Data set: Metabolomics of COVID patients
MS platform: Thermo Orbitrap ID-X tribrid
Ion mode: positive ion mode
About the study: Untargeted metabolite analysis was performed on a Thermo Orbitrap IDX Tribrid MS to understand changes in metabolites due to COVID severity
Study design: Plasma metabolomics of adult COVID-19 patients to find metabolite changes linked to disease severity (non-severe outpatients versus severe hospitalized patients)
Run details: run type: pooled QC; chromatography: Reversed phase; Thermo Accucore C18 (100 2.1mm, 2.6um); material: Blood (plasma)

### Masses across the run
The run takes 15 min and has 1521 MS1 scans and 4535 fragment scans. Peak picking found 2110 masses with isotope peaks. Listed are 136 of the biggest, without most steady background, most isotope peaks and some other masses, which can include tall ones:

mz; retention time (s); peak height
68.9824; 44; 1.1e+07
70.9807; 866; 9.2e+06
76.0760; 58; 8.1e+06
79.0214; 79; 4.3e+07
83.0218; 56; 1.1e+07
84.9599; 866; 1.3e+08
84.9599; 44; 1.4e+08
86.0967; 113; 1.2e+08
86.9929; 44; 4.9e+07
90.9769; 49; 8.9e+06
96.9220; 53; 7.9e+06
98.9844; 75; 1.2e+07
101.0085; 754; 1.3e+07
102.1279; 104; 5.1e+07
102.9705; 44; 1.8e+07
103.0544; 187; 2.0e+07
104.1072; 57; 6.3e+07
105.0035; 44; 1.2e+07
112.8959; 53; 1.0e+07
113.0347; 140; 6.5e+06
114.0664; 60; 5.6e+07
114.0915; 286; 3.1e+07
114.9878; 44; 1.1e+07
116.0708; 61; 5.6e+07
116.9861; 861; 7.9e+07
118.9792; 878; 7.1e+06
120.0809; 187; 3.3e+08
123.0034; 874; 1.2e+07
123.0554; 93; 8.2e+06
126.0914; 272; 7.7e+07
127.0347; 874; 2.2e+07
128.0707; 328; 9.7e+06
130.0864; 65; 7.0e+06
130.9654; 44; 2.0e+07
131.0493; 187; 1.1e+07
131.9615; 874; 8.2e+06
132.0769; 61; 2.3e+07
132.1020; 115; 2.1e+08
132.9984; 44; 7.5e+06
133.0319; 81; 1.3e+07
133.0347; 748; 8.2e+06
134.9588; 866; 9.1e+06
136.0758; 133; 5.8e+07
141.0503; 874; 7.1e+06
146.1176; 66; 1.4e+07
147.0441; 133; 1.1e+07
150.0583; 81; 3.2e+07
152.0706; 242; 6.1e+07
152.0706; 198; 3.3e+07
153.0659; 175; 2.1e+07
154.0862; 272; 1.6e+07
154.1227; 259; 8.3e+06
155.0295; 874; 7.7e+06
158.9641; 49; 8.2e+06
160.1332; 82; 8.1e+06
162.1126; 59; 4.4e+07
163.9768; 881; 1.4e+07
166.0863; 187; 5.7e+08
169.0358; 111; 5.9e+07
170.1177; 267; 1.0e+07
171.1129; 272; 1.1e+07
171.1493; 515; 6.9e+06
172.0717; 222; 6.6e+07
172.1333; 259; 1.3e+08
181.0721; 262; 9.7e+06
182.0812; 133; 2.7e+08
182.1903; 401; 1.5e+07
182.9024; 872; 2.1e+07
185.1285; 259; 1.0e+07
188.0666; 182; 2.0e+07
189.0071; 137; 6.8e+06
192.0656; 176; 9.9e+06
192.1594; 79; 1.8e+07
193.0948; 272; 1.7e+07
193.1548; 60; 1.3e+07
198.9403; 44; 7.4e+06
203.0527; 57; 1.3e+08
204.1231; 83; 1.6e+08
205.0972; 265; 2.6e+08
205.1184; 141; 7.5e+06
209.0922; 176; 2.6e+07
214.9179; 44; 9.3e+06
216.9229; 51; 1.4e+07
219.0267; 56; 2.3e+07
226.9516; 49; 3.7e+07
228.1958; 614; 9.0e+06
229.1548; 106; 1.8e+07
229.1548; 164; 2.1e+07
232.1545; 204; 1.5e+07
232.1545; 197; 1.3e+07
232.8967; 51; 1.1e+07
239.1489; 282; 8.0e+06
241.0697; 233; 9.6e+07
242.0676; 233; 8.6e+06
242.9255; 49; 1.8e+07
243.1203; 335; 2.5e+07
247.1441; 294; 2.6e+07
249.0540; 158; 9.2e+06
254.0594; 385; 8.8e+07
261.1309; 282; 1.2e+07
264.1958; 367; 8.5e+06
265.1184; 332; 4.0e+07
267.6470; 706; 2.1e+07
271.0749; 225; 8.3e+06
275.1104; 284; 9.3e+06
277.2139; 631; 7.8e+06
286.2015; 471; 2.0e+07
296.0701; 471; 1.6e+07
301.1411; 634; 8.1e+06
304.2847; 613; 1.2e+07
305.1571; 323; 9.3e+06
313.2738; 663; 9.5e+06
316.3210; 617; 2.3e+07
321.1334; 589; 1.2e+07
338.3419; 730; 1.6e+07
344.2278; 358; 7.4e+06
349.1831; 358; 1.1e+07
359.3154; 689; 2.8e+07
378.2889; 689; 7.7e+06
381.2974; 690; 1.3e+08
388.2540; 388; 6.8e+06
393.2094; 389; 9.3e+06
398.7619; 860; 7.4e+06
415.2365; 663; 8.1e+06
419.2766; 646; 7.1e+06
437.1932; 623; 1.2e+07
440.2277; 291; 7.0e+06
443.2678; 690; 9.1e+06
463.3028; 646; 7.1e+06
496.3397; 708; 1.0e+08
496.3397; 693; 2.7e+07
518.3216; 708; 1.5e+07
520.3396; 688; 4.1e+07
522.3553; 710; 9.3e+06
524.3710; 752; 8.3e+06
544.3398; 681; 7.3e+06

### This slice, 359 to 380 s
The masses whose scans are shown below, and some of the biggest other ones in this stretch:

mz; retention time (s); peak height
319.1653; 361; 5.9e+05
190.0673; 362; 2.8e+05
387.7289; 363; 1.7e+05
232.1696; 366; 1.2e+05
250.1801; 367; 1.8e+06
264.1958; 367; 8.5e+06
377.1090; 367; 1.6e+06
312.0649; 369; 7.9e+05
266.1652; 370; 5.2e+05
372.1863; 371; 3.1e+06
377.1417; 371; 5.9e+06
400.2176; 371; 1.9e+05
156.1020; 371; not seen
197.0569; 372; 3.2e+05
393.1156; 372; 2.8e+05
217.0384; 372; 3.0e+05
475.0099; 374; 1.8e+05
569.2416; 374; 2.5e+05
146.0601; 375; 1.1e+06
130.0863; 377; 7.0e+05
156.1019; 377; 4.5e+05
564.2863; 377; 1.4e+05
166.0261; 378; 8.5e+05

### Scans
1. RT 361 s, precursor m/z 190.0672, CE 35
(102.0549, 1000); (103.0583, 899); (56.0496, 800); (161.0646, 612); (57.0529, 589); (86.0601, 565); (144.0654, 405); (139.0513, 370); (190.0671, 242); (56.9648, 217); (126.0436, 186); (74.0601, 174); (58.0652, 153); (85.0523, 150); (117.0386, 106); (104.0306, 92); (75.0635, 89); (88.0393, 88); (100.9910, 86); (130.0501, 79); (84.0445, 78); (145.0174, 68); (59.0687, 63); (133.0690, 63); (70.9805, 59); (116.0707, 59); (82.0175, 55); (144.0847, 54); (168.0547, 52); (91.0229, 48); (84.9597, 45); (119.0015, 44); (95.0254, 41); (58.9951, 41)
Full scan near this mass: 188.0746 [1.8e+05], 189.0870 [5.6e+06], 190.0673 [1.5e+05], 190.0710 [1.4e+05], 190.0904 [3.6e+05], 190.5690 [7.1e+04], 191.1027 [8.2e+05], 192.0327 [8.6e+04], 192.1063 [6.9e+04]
By mass alone: 74.0601 C3H8NO+, 58.0652 C3H8N+. The spectrum may be mixed.

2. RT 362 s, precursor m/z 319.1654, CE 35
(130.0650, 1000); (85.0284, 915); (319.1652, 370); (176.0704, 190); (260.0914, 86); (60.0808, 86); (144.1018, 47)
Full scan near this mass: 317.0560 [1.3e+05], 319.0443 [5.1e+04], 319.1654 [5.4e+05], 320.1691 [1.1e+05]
Likely C[N+](C)(C)CC(CC(=O)[O-])OC(=O)Cc1c[nH]c2ccccc12 (C17H22N2O4, [M+H]+).
Peaks: 319.1652 C17H23N2O4+ precursor | 260.0914 C14H14NO4+ | 176.0704 C10H10NO2+ (piece *OC(=O)Cc1c[nH]c2ccccc12) | 144.1018 C7H14NO2+ (piece *C(CC(=O)[O-])C[N+](C)(C)C) | 130.0650 C9H8N+ indolylmethyl (quinolinium) | 85.0284 C4H5O2+ acylcarnitine marker | 60.0808 C3H10N+ protonated trimethylamine
Possible structures for C17H22N2O4 [M+H]+ (probability): C[N+](C)(C)CC(CC(=O)[O-])OC(=O)Cc1c[nH]c2ccccc12 0.71 | other 0.29

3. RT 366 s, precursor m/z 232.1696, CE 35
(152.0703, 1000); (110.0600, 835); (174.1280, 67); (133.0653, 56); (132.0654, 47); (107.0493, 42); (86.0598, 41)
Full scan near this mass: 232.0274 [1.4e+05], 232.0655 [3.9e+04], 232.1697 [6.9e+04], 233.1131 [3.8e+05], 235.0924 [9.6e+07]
Ion formula C15H22NO+; adduct and structure open. This ion alone may not settle the call. Much of the strong signal is not assigned to this ion. The spectrum may be mixed.

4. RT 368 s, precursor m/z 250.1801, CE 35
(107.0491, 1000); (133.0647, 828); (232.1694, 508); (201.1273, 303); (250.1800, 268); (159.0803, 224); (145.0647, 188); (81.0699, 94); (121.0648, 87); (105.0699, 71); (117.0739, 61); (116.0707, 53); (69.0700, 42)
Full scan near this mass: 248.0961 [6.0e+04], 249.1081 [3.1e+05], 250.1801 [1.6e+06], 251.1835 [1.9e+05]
[M+H]+, C15H23NO2, CNCC(c1ccc(O)cc1)C1(O)CCCCC1, N,O-Didesvenlafaxine [level 2]. Compound class: Organic oxygen compounds / Organooxygen compounds.
Peaks: 250.1800 C15H24NO2+ precursor | 232.1694 C15H22NO+ | 201.1273 C14H17O+ | 133.0647 C9H9O+ | 121.0648 C8H9O+ | 107.0491 C7H7O+ | 81.0699 C6H9+

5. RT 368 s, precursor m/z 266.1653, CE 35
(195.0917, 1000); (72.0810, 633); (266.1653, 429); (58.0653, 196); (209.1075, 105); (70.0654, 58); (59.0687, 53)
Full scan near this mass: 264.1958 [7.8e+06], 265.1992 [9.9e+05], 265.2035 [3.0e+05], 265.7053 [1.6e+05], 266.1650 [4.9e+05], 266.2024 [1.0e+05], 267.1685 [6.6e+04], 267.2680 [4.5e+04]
C17H19N3, seen as [M+H]+. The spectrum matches Mirtazapine, C12CN(C)CCN1c1ncccc1Cc1ccccc12 (MSI level 2). Compound class: Piperazinoazepines.
Peaks: 266.1653 C17H20N3+ precursor | 209.1075 C14H13N2+ | 195.0917 C13H11N2+ | 72.0810 C4H10N+ | 70.0654 C4H8N+ | 58.0653 C3H8N+

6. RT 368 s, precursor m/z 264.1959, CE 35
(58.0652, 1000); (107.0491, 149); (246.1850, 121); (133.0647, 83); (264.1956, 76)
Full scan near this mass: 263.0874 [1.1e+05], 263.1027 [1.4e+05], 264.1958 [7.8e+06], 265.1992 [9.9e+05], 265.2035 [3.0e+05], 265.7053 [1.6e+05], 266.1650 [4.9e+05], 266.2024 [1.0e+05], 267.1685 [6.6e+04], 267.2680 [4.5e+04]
Level 2: Desvenlafaxine | C16H25NO2 | [M+H]+ | CN(C)CC(c1ccc(O)cc1)C1(O)CCCCC1. Class: Organic oxygen compounds > Organooxygen compounds.
Peaks: 264.1956 C16H26NO2+ precursor | 246.1850 C16H24NO+ | 133.0647 C9H9O+ | 107.0491 C7H7O+ | 58.0652 C3H8N+ dimethyliminium

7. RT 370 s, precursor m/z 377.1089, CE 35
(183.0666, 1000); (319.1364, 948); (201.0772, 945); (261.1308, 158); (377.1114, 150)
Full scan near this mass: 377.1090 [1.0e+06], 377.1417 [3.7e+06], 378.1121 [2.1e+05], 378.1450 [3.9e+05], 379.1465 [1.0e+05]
Ion C16H17N4O7+, likely [M+H]+ of C16H16N4O7; structure open. This scan alone may not settle the call. The spectrum may be mixed.
Peaks: 377.1114 C16H17N4O7+ precursor | 201.0772 C10H9N4O+ | 183.0666 C10H7N4+
Possible structures for C16H16N4O7 [M+H]+ (probability): O=C(O)C1OC(OCc2nnc3c4ccccc4cnn23)C(O)C(O)C1O (in silico) 0.15 | other 0.85

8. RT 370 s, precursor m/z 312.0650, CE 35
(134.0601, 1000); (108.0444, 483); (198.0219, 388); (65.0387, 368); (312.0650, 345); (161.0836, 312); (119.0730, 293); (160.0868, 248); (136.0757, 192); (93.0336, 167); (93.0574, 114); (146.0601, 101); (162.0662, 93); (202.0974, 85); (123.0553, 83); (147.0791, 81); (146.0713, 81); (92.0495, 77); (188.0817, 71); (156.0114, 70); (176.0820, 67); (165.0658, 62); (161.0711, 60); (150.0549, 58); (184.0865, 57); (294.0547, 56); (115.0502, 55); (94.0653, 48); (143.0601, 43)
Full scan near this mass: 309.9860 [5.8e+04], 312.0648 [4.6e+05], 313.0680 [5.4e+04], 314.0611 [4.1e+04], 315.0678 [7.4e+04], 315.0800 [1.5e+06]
Tentatively N4-acetyl-5-hydroxysulfamethoxazole*, CC(=O)Nc1ccc(S(=O)(=O)Nc2cc(CO)on2)cc1 (C12H13N3O5S, [M+H]+). Likely class: Benzene and substituted derivatives.
Peaks: 312.0650 C12H14N3O5S+ precursor | 294.0547 C12H12N3O4S+ | 202.0974 C11H12N3O+ | 198.0219 C8H8NO3S+ | 188.0817 C10H10N3O+ | 184.0865 C11H10N3+ | 176.0820 C9H10N3O+ | 165.0658 C8H9N2O2+ | 162.0662 C8H8N3O+ | 161.0836 C10H11NO+• | 161.0711 C9H9N2O+ | 160.0868 C9H10N3+ | 156.0114 C6H6NO2S+ | 150.0549 C8H8NO2+ | 146.0713 C8H8N3+ | 146.0601 C9H8NO+ | 143.0601 C9H7N2+ | 136.0757 C8H10NO+ | 134.0601 C8H8NO+ | 123.0553 C6H7N2O+ | 119.0730 C8H9N+• | 115.0502 C4H7N2O2+ | 108.0444 C6H6NO+ | 94.0653 C6H8N+ | 93.0574 C6H7N+• | 93.0336 C6H5O+ | 92.0495 C6H6N+ | 65.0387 C5H5+
Possible structures for C12H13N3O5S [M+H]+ (probability): N4-acetyl-5-hydroxysulfamethoxazole*, CC(=O)Nc1ccc(S(=O)(=O)Nc2cc(CO)on2)cc1 0.63 | other 0.37

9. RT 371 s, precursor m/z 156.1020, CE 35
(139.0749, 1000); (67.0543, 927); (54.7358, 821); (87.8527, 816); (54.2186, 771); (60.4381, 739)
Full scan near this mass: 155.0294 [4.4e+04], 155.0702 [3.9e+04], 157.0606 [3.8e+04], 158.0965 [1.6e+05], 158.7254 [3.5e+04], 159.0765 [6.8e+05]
Ion formula C8H14NO2+; adduct and structure open. This scan alone may not settle the call.

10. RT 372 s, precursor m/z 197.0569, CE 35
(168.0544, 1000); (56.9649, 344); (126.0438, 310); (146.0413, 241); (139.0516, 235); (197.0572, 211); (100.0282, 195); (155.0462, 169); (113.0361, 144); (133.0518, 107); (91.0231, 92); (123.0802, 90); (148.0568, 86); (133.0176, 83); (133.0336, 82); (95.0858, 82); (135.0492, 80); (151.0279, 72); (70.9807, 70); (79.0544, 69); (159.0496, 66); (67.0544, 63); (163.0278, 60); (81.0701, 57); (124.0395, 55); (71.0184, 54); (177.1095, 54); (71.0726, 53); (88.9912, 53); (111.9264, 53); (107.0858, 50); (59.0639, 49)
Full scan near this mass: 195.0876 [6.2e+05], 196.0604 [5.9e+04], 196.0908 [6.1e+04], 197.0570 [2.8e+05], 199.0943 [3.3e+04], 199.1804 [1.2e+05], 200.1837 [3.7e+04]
Neutral losses: C2H2O to 155.0462. By mass alone: 124.0395 C6H6NO2+, 79.0544 C6H7+, 67.0544 C5H7+.

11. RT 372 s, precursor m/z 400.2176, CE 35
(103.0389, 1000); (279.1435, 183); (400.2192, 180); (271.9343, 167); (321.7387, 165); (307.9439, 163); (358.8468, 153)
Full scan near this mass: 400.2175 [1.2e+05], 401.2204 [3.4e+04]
By mass alone: 103.0389 C4H7O3+. Candidate ion formulas, none certain: C16H34NO10+, score 0.42.

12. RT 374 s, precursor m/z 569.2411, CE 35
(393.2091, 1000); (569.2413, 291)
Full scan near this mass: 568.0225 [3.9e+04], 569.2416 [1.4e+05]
Ion C22H42NaO15+, likely [M+Na]+ of C22H42O15; structure open. Likely class: Organooxygen compounds. This ion alone may not settle the call.
Peaks: 569.2413 C22H42NaO15+ precursor | 393.2091 C16H34NaO9+

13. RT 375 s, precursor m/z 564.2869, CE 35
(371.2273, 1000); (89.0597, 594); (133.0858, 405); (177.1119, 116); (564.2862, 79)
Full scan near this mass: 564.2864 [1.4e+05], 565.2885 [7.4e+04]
Ion C22H46NO15+, likely [M+NH4]+ of C22H42O15; structure open. Likely class: Organooxygen compounds.
Peaks: 564.2862 C22H46NO15+ precursor | 371.2273 C16H35O9+ | 177.1119 C8H17O4+ | 133.0858 C6H13O3+ | 89.0597 C4H9O2+
Possible structures for C22H42O15 [M+NH4]+ (probability): O=C(O)C1OC(OCCOCCOCCOCCOCCOCCOCCOCCO)C(O)C(O)C1O (in silico) 0.16 | other 0.84

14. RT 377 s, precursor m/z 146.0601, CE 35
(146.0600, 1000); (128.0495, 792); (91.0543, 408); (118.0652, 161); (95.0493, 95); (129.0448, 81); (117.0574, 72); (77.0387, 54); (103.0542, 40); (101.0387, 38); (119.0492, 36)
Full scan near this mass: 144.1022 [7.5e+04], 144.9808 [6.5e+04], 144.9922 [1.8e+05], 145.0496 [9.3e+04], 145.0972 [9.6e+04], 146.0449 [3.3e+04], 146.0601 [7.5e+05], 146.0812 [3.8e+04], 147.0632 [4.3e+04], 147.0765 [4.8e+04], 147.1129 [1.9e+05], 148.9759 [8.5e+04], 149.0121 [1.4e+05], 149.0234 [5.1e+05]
Ion formula C9H8NO+; adduct and structure open. Likely class: Isoquinolines and derivatives. Possibly formed in the source.
Peaks: 146.0600 C9H8NO+ precursor | 128.0495 C9H6N+ | 119.0492 C8H7O+ | 118.0652 C8H8N+ | 103.0542 C8H7+ | 101.0387 C8H5+ | 91.0543 C7H7+ | 77.0387 C6H5+

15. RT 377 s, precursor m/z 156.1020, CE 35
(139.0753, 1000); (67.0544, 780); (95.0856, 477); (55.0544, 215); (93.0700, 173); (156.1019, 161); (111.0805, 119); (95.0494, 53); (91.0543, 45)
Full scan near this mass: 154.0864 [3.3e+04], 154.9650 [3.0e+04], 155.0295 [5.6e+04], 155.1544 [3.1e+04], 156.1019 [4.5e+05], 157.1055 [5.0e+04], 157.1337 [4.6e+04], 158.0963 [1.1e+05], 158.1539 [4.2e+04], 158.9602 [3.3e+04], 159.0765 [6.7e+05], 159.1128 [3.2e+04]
Ion formula C8H14NO2+; adduct and structure open.
Peaks: 156.1019 C8H14NO2+ precursor | 139.0753 C8H11O2+ | 111.0805 C7H11O+ | 95.0856 C7H11+ | 95.0494 C6H7O+ | 93.0700 C7H9+ | 91.0543 C7H7+ | 67.0544 C5H7+ | 55.0544 C4H7+

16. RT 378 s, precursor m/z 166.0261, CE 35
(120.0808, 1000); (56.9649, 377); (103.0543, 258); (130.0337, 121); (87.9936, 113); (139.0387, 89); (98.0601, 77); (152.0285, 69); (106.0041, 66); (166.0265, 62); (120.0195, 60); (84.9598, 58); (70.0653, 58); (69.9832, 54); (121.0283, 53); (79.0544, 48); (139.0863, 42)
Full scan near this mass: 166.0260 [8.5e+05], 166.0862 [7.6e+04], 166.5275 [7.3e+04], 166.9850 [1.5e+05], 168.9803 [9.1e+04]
By mass alone: 98.0601 C5H8NO+, 70.0653 C4H8N+.

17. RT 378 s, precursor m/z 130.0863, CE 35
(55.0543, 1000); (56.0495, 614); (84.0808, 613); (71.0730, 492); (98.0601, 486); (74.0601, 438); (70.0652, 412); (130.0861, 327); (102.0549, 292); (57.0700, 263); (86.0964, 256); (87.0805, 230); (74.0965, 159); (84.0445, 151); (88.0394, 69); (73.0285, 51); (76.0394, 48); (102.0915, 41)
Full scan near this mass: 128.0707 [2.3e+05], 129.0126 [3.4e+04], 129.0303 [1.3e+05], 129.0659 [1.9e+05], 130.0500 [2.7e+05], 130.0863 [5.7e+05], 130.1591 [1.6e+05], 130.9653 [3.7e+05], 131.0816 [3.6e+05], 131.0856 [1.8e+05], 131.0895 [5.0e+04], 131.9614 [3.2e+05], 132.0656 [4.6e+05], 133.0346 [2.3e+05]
Ion formula C6H12NO2+; adduct and structure open.
Peaks: 130.0861 C6H12NO2+ precursor | 102.0915 C5H12NO+ | 102.0549 C4H8NO2+ | 98.0601 C5H8NO+ | 88.0394 C3H6NO2+ | 87.0805 C5H11O+ | 86.0964 C5H12N+ | 84.0808 C5H10N+ | 84.0445 C4H6NO+ | 76.0394 C2H6NO2+ | 74.0965 C4H12N+ | 74.0601 C3H8NO+ | 73.0285 C3H5O2+ | 70.0652 C4H8N+ | 57.0700 C4H9+ | 56.0495 C3H6N+ | 55.0543 C4H7+

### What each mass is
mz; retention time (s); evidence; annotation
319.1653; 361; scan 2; likely C[N+](C)(C)CC(CC(=O)[O-])OC(=O)Cc1c[nH]c2ccccc12, C17H22N2O4 [M+H]+
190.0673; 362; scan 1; not assigned
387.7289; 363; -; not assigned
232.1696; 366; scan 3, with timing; C15H22NO+, probably an in-source fragment of the molecule that gives 250.1801 (putatively N,O-Didesvenlafaxine)
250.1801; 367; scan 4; putatively N,O-Didesvenlafaxine, C15H23NO2 [M+H]+
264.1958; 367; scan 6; putatively Desvenlafaxine, C16H25NO2 [M+H]+
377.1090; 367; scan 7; probably C16H16N4O7 [M+H]+ (the spectrum may be mixed)
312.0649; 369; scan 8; probably C12H13N3O5S [M+H]+
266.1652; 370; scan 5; putatively Mirtazapine, C17H19N3 [M+H]+
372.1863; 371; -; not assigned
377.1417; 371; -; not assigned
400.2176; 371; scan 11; not assigned
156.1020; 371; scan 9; probably C8H14NO2+ (not in the survey scan, so doubtful)
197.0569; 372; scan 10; not assigned
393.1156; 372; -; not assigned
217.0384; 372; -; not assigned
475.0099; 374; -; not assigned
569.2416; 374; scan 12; probably C22H42O15 [M+Na]+
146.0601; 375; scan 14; C9H8NO+
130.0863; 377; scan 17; C6H12NO2+
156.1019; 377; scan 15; C8H14NO2+
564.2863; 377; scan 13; probably C22H42O15 [M+NH4]+
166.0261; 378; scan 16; not assigned

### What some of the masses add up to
- At 367 s, 2 masses probably come from one molecule, putatively N,O-Didesvenlafaxine (C15H23NO2): 250.1801 [M+H]+ and 232.1696 fragment.